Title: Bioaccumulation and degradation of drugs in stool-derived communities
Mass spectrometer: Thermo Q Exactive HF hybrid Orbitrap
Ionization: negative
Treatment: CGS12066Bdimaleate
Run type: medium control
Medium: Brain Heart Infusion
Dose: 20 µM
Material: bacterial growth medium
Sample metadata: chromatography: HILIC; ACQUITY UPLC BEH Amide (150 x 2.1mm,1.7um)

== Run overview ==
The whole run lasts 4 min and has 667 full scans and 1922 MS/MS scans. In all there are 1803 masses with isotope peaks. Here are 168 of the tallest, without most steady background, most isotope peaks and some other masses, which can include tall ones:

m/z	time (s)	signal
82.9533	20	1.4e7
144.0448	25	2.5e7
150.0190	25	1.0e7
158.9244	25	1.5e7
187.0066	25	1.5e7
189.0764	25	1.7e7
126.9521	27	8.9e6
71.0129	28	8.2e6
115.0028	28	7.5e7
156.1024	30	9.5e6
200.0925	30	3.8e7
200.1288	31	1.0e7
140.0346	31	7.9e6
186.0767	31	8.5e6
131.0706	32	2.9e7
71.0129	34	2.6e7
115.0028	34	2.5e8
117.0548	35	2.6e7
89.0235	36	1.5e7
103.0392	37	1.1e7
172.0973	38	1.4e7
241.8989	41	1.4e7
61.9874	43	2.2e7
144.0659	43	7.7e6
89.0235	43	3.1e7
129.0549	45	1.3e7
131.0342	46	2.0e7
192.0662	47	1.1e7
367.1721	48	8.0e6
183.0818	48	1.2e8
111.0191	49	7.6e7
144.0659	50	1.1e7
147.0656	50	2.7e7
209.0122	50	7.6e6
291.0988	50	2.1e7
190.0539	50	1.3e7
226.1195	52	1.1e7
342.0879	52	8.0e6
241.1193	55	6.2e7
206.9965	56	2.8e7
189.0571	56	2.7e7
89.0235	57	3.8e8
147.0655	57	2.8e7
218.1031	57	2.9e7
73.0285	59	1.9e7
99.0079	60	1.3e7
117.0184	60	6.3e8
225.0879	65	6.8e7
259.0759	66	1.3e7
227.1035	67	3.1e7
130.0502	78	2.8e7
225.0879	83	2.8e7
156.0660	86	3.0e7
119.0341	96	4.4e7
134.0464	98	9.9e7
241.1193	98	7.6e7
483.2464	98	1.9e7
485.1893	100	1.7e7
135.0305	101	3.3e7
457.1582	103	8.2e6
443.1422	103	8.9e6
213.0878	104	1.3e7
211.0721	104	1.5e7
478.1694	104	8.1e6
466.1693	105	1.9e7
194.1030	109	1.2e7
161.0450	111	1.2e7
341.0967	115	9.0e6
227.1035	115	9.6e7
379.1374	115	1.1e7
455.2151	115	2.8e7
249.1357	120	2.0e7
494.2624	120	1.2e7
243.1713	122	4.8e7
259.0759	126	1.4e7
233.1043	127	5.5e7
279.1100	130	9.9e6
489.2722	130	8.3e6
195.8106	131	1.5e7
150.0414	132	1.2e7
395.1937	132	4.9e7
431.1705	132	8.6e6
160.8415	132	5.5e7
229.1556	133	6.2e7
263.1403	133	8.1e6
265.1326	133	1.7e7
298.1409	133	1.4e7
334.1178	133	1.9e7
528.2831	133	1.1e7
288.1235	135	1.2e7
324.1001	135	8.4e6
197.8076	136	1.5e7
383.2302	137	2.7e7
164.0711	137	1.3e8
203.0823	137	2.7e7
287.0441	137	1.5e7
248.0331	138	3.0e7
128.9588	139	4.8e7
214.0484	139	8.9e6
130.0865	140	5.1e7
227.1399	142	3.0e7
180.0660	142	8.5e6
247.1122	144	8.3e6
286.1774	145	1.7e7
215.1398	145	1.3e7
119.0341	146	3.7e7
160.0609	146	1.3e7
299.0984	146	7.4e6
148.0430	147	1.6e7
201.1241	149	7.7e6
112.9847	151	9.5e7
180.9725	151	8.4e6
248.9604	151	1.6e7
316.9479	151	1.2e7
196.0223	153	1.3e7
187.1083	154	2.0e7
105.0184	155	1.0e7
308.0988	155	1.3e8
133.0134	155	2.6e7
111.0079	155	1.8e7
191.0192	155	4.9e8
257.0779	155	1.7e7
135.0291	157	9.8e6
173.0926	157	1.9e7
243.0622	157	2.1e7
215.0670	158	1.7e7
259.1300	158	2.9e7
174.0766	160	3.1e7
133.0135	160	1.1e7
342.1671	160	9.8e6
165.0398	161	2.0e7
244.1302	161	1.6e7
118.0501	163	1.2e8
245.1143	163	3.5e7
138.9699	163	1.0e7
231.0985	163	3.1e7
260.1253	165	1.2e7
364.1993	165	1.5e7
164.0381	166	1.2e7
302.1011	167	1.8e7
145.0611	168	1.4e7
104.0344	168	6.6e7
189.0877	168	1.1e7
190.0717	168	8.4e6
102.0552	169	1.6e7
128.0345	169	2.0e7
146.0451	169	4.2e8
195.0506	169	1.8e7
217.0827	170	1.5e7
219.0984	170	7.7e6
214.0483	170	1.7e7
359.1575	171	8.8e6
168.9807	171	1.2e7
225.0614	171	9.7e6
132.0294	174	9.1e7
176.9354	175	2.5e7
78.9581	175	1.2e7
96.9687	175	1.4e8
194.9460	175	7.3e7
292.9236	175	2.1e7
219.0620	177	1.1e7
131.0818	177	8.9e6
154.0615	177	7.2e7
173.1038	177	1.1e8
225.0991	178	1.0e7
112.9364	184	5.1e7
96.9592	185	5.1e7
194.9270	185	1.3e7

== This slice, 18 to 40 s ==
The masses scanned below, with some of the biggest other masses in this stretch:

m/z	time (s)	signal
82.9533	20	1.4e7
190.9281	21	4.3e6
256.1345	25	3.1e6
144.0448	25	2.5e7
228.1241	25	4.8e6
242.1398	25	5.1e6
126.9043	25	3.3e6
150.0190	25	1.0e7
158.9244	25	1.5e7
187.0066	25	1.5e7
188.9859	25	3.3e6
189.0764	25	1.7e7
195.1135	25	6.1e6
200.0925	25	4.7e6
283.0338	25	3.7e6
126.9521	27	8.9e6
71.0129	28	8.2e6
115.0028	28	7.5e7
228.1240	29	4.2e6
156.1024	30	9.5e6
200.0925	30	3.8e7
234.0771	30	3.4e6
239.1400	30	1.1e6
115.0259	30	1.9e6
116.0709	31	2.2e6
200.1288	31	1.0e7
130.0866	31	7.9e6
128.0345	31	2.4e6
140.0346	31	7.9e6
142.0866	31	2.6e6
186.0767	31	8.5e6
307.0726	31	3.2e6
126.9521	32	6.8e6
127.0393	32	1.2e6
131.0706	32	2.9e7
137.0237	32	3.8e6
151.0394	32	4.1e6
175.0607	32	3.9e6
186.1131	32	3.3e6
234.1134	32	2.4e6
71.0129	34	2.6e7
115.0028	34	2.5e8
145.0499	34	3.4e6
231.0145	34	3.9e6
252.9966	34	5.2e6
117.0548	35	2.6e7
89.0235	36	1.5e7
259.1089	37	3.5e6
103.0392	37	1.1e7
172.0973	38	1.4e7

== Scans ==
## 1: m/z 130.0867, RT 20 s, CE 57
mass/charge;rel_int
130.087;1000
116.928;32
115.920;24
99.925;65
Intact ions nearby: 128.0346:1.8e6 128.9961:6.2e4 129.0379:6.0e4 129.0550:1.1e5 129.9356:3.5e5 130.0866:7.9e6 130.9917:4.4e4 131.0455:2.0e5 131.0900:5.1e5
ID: Best ion formula, uncertain: C6H12NO2-. This scan alone may not settle the call.

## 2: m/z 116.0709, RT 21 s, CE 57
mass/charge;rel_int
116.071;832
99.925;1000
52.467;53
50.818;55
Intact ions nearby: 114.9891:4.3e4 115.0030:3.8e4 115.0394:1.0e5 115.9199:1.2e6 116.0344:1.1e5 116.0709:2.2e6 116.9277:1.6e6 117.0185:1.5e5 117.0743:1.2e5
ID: Composition C5H10NO2-; not identified further. This scan alone may not settle the call.

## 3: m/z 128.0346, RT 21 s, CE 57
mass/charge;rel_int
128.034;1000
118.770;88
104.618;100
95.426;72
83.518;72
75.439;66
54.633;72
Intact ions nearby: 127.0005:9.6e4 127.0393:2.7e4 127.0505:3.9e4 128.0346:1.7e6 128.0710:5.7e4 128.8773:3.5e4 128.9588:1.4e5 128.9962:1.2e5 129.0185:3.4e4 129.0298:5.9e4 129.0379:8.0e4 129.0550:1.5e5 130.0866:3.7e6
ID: Composition C5H6NO3-; not identified further. This scan alone may not settle the call.

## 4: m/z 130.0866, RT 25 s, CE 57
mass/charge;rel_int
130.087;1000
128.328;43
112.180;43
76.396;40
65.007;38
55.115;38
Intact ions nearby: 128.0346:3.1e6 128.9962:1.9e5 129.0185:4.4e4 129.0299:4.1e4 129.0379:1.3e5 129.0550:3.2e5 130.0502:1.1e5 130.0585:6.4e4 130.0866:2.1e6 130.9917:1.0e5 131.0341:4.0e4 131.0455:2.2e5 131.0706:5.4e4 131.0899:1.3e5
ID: Best ion formula, uncertain: C6H12NO2-. This scan alone may not settle the call.

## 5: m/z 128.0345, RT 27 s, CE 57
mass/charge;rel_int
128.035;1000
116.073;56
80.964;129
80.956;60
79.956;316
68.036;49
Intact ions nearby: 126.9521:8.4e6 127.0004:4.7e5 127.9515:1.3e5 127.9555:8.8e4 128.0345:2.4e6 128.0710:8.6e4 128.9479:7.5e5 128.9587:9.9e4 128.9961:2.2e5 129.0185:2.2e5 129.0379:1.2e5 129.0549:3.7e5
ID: Best ion formula, uncertain: C5H6NO3-.

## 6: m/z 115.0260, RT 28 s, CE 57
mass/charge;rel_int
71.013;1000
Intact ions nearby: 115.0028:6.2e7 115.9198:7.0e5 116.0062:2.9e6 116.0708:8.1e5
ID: Best ion formula, uncertain: C2H3N4O2-. (p = 0.68) The spectrum may be mixed.
Ranked candidates for C2H4N4O2 [M-H]-:
- Azodicarbonamide, NC(=O)N=NC(N)=O (26%)
- not listed (74%)

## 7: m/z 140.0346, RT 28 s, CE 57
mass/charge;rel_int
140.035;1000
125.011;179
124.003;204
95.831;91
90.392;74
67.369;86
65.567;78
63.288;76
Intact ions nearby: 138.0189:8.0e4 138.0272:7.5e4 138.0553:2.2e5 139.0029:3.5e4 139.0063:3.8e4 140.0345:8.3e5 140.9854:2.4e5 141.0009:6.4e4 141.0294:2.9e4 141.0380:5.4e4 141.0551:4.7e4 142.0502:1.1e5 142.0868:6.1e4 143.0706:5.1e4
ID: Best ion formula, uncertain: C6H6NO3-.

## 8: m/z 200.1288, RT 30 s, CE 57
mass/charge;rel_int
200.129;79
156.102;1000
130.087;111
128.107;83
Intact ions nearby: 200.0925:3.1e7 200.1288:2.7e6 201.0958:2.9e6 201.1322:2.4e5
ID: Ion C10H18NO3-, likely [M-H]- of C10H19NO3; structure open. (p = 0.87) Class: Carboxylic acids and derivatives. The spectrum may be mixed.
Peak assignments:
- m/z 200.129 C10H18NO3- (precursor)
- m/z 156.102 C8H14NO2-
- m/z 130.087 C6H12NO2-
- m/z 128.107 C7H14NO-

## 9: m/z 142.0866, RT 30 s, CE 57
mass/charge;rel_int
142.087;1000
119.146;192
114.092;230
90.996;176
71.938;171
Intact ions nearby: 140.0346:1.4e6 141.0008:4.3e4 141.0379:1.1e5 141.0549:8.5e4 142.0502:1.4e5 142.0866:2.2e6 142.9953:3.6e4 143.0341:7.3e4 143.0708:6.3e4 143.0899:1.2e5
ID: Best ion formula, uncertain: C7H12NO2-.

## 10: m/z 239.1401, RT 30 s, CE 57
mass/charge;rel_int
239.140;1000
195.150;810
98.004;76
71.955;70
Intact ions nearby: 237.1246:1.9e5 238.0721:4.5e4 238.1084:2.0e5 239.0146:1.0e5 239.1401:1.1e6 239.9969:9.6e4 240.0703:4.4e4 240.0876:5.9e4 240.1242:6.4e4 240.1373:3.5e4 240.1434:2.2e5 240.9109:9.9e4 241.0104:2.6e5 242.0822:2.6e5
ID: Best ion formula, uncertain: C12H19N2O3-. This scan alone may not settle the call. (p = 0.82).
Peak assignments:
- m/z 239.140 C12H19N2O3- (precursor)
- m/z 195.150 C11H19N2O-

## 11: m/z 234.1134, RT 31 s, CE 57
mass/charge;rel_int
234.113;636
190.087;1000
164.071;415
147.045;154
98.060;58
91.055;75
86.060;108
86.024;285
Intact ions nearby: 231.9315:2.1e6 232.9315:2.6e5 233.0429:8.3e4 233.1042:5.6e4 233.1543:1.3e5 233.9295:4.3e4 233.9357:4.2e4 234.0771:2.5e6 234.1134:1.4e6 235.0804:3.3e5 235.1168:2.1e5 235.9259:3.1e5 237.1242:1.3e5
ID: Likely Phe-C4:0, CCCC(=O)NC(Cc1ccccc1)C(=O)O (C13H17NO3, [M-H]-). (p = 0.75) Class: Carboxylic acids and derivatives. The spectrum may be mixed.
Ranked candidates for C13H17NO3 [M-H]-:
- Phe-C4:0, CCCC(=O)NC(Cc1ccccc1)C(=O)O (75%)
- 2-(2-methylpropanoylamino)-3-phenylpropanoic acid, CC(C)C(=O)NC(Cc1ccccc1)C(=O)O (10%)
- not listed (15%)
Peak assignments:
- m/z 234.113 C13H16NO3- (precursor)
- m/z 190.087 C11H12NO2-
- m/z 164.071 C9H10NO2- (piece *NC(Cc1ccccc1)C(=O)O)
- m/z 147.045 C9H7O2- (piece *C(Cc1ccccc1)C(=O)O)
- m/z 98.060 C5H8NO-
- m/z 91.055 C7H7- (piece *Cc1ccccc1)
- m/z 86.060 C4H8NO- (piece *NC(=O)CCC)
- m/z 86.024 C3H4NO2-

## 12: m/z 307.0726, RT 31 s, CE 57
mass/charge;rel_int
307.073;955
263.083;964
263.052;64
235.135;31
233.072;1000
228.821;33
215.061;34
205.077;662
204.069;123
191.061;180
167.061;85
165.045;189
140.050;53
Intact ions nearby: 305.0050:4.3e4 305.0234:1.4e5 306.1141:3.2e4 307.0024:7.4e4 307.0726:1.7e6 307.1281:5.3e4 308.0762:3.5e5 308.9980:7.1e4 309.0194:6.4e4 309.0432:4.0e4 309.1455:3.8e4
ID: Likely Flazin, O=C(O)c1cc2c([nH]c3ccccc32)c(-c2ccc(CO)o2)n1 (C17H12N2O4, [M-H]-). (p = 0.75). Class: Harmala alkaloids.
Ranked candidates for C17H12N2O4 [M-H]-:
- Flazin, O=C(O)c1cc2c([nH]c3ccccc32)c(-c2ccc(CO)o2)n1 (75%)
- not listed (25%)
Peak assignments:
- m/z 307.073 C17H11N2O4- (precursor)
- m/z 263.083 C16H11N2O2-
- m/z 233.072 C15H9N2O-
- m/z 205.077 C14H9N2-
- m/z 191.061 C13H7N2-
- m/z 167.061 C11H7N2-
- m/z 140.050 C10H6N-

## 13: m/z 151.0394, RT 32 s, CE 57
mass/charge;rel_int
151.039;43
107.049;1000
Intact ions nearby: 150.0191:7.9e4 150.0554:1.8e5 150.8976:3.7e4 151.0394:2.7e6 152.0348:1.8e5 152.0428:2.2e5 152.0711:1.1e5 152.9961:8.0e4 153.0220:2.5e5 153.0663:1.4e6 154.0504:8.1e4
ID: Ion C8H7O3-, likely [M-H]- of C8H8O3; structure open. (p = 0.87). Class: Benzene and substituted derivatives.
Ranked candidates for C8H8O3 [M-H]-:
- 4-hydroxy-3-methylbenzoic acid, Cc1cc(C(=O)O)ccc1O (28%)
- 3-Methylsalicylic acid, Cc1cccc(C(=O)O)c1O (6%)
- 2-Hydroxyphenylacetic acid, O=C(O)Cc1ccccc1O (6%)
- 6-Methylsalicylic acid, Cc1cccc(O)c1C(=O)O (5%)
- 5-Methylsalicylic acid, Cc1ccc(O)c(C(=O)O)c1 (5%)
- not listed (50%)
Peak assignments:
- m/z 151.039 C8H7O3- (precursor)
- m/z 107.049 C7H7O-

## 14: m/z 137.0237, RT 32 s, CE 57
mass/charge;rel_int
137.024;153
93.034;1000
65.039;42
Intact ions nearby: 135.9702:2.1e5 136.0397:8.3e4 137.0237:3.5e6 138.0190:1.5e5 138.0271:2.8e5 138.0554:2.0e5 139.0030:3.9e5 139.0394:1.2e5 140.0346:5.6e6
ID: [M-H]- of C7H6O3; best candidate, uncertain: Salicylic acid, O=C(O)c1ccccc1O. (p = 0.54).
Ranked candidates for C7H6O3 [M-H]-:
- Salicylic acid, O=C(O)c1ccccc1O (54%)
- 4-Hydroxybenzoic acid, O=C(O)c1ccc(O)cc1 (13%)
- 5-oxocyclohexa-1,3-diene-1-carboxylic acid, O=C1C=CC=C(C(=O)O)C1 (4%)
- not listed (29%)
Peak assignments:
- m/z 137.024 C7H5O3- (precursor)
- m/z 93.034 C6H5O-
- m/z 65.039 C5H5-

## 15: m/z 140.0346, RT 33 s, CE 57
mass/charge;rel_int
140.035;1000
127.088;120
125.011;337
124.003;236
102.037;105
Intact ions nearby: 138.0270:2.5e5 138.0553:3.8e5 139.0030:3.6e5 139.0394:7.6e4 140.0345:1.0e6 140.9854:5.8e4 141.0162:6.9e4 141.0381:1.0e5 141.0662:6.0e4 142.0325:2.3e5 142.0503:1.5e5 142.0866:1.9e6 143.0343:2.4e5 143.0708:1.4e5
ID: Composition C6H6NO3-; not identified further. This scan alone may not settle the call. (p = 0.91)

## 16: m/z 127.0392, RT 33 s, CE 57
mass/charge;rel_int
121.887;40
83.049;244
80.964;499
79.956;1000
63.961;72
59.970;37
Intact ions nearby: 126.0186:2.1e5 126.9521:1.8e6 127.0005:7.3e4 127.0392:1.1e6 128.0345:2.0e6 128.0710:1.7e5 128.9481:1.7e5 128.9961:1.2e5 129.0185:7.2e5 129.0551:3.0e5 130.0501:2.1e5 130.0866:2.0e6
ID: Likely inorganic or metal-containing ion. (p = 0.80) The spectrum may be mixed.

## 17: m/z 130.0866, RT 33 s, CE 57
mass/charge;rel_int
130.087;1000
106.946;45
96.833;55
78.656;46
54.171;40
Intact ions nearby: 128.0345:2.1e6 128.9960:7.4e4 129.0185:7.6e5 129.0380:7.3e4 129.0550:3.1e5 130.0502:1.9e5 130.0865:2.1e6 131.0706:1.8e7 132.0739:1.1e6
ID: Composition C6H12NO2-; not identified further. May be an in-source fragment.

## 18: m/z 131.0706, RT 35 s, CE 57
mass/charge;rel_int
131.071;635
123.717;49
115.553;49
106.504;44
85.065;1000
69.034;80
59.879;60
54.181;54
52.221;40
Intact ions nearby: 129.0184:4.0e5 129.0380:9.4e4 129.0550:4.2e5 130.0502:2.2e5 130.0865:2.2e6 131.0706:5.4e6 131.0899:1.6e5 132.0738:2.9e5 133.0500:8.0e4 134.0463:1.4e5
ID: Composition C6H11O3-; not identified further. (p = 1.00). Class: Fatty Acyls.
Peak assignments:
- m/z 131.071 C6H11O3- (precursor)
- m/z 85.065 C5H9O-
- m/z 69.034 C4H5O-

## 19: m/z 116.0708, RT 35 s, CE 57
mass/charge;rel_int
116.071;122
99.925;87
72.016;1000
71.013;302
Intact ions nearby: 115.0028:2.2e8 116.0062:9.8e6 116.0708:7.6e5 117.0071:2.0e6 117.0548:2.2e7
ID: Ion C5H10NO2-, likely [M-H]- of C5H11NO2; structure open. Much of the strong signal is not assigned to this ion. The spectrum may be mixed.

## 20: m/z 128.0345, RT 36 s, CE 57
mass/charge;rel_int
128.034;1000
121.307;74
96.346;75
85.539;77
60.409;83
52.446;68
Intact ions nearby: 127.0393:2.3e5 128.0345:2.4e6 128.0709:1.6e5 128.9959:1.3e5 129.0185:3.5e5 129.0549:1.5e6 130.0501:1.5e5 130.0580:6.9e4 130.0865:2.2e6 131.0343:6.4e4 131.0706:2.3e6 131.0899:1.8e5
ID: Best ion formula, uncertain: C5H6NO3-. This scan alone may not settle the call.

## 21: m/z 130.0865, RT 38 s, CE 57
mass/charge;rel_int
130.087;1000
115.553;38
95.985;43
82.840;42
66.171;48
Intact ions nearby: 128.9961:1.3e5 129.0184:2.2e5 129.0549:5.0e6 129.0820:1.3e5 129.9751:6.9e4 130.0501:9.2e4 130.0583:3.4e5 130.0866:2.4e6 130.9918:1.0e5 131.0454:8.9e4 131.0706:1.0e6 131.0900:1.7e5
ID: Composition C6H12NO2-; not identified further. May be an in-source fragment.

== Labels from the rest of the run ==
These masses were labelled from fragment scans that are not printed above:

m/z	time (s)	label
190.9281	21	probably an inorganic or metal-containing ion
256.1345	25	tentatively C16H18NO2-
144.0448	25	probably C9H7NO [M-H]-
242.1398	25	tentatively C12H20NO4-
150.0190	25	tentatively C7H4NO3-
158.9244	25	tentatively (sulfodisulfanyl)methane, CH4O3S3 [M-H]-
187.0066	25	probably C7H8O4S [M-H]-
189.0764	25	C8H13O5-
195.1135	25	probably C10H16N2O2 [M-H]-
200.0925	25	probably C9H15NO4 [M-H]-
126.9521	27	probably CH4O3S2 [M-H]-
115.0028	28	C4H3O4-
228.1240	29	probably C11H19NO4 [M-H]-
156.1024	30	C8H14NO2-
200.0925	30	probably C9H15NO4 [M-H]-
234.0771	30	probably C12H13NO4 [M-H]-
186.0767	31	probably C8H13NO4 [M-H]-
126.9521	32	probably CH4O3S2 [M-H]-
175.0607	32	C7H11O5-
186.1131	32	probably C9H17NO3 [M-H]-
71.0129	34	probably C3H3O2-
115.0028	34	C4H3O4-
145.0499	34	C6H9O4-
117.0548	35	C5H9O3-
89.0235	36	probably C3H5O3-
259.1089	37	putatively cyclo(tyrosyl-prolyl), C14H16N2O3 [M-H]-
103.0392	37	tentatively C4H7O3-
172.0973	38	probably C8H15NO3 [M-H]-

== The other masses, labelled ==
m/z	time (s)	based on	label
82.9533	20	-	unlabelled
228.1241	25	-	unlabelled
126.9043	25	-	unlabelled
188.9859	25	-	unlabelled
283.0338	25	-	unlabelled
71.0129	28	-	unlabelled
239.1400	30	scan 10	tentatively C12H19N2O3-
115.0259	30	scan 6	tentatively C2H3N4O2- (the spectrum may be mixed)
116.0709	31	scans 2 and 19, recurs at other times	probably C5H11NO2 [M-H]- (the spectrum may be mixed) (perhaps background, or a peak's tail)
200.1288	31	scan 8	probably C10H19NO3 [M-H]- (the spectrum may be mixed)
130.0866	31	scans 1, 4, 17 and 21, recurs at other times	tentatively C6H12NO2- (perhaps background, or a peak's tail)
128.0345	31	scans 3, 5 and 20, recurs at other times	probably C5H6NO3- (perhaps background, or a peak's tail)
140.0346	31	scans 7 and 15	tentatively C6H6NO3-
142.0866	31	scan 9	tentatively C7H12NO2-
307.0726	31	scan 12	likely Flazin, C17H12N2O4 [M-H]-
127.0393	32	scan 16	probably an inorganic or metal-containing ion
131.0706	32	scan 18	C6H11O3-
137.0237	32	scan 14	tentatively Salicylic acid, C7H6O3 [M-H]-
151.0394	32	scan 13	probably C8H8O3 [M-H]-
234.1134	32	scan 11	likely Phe-C4:0, C13H17NO3 [M-H]- (the spectrum may be mixed)
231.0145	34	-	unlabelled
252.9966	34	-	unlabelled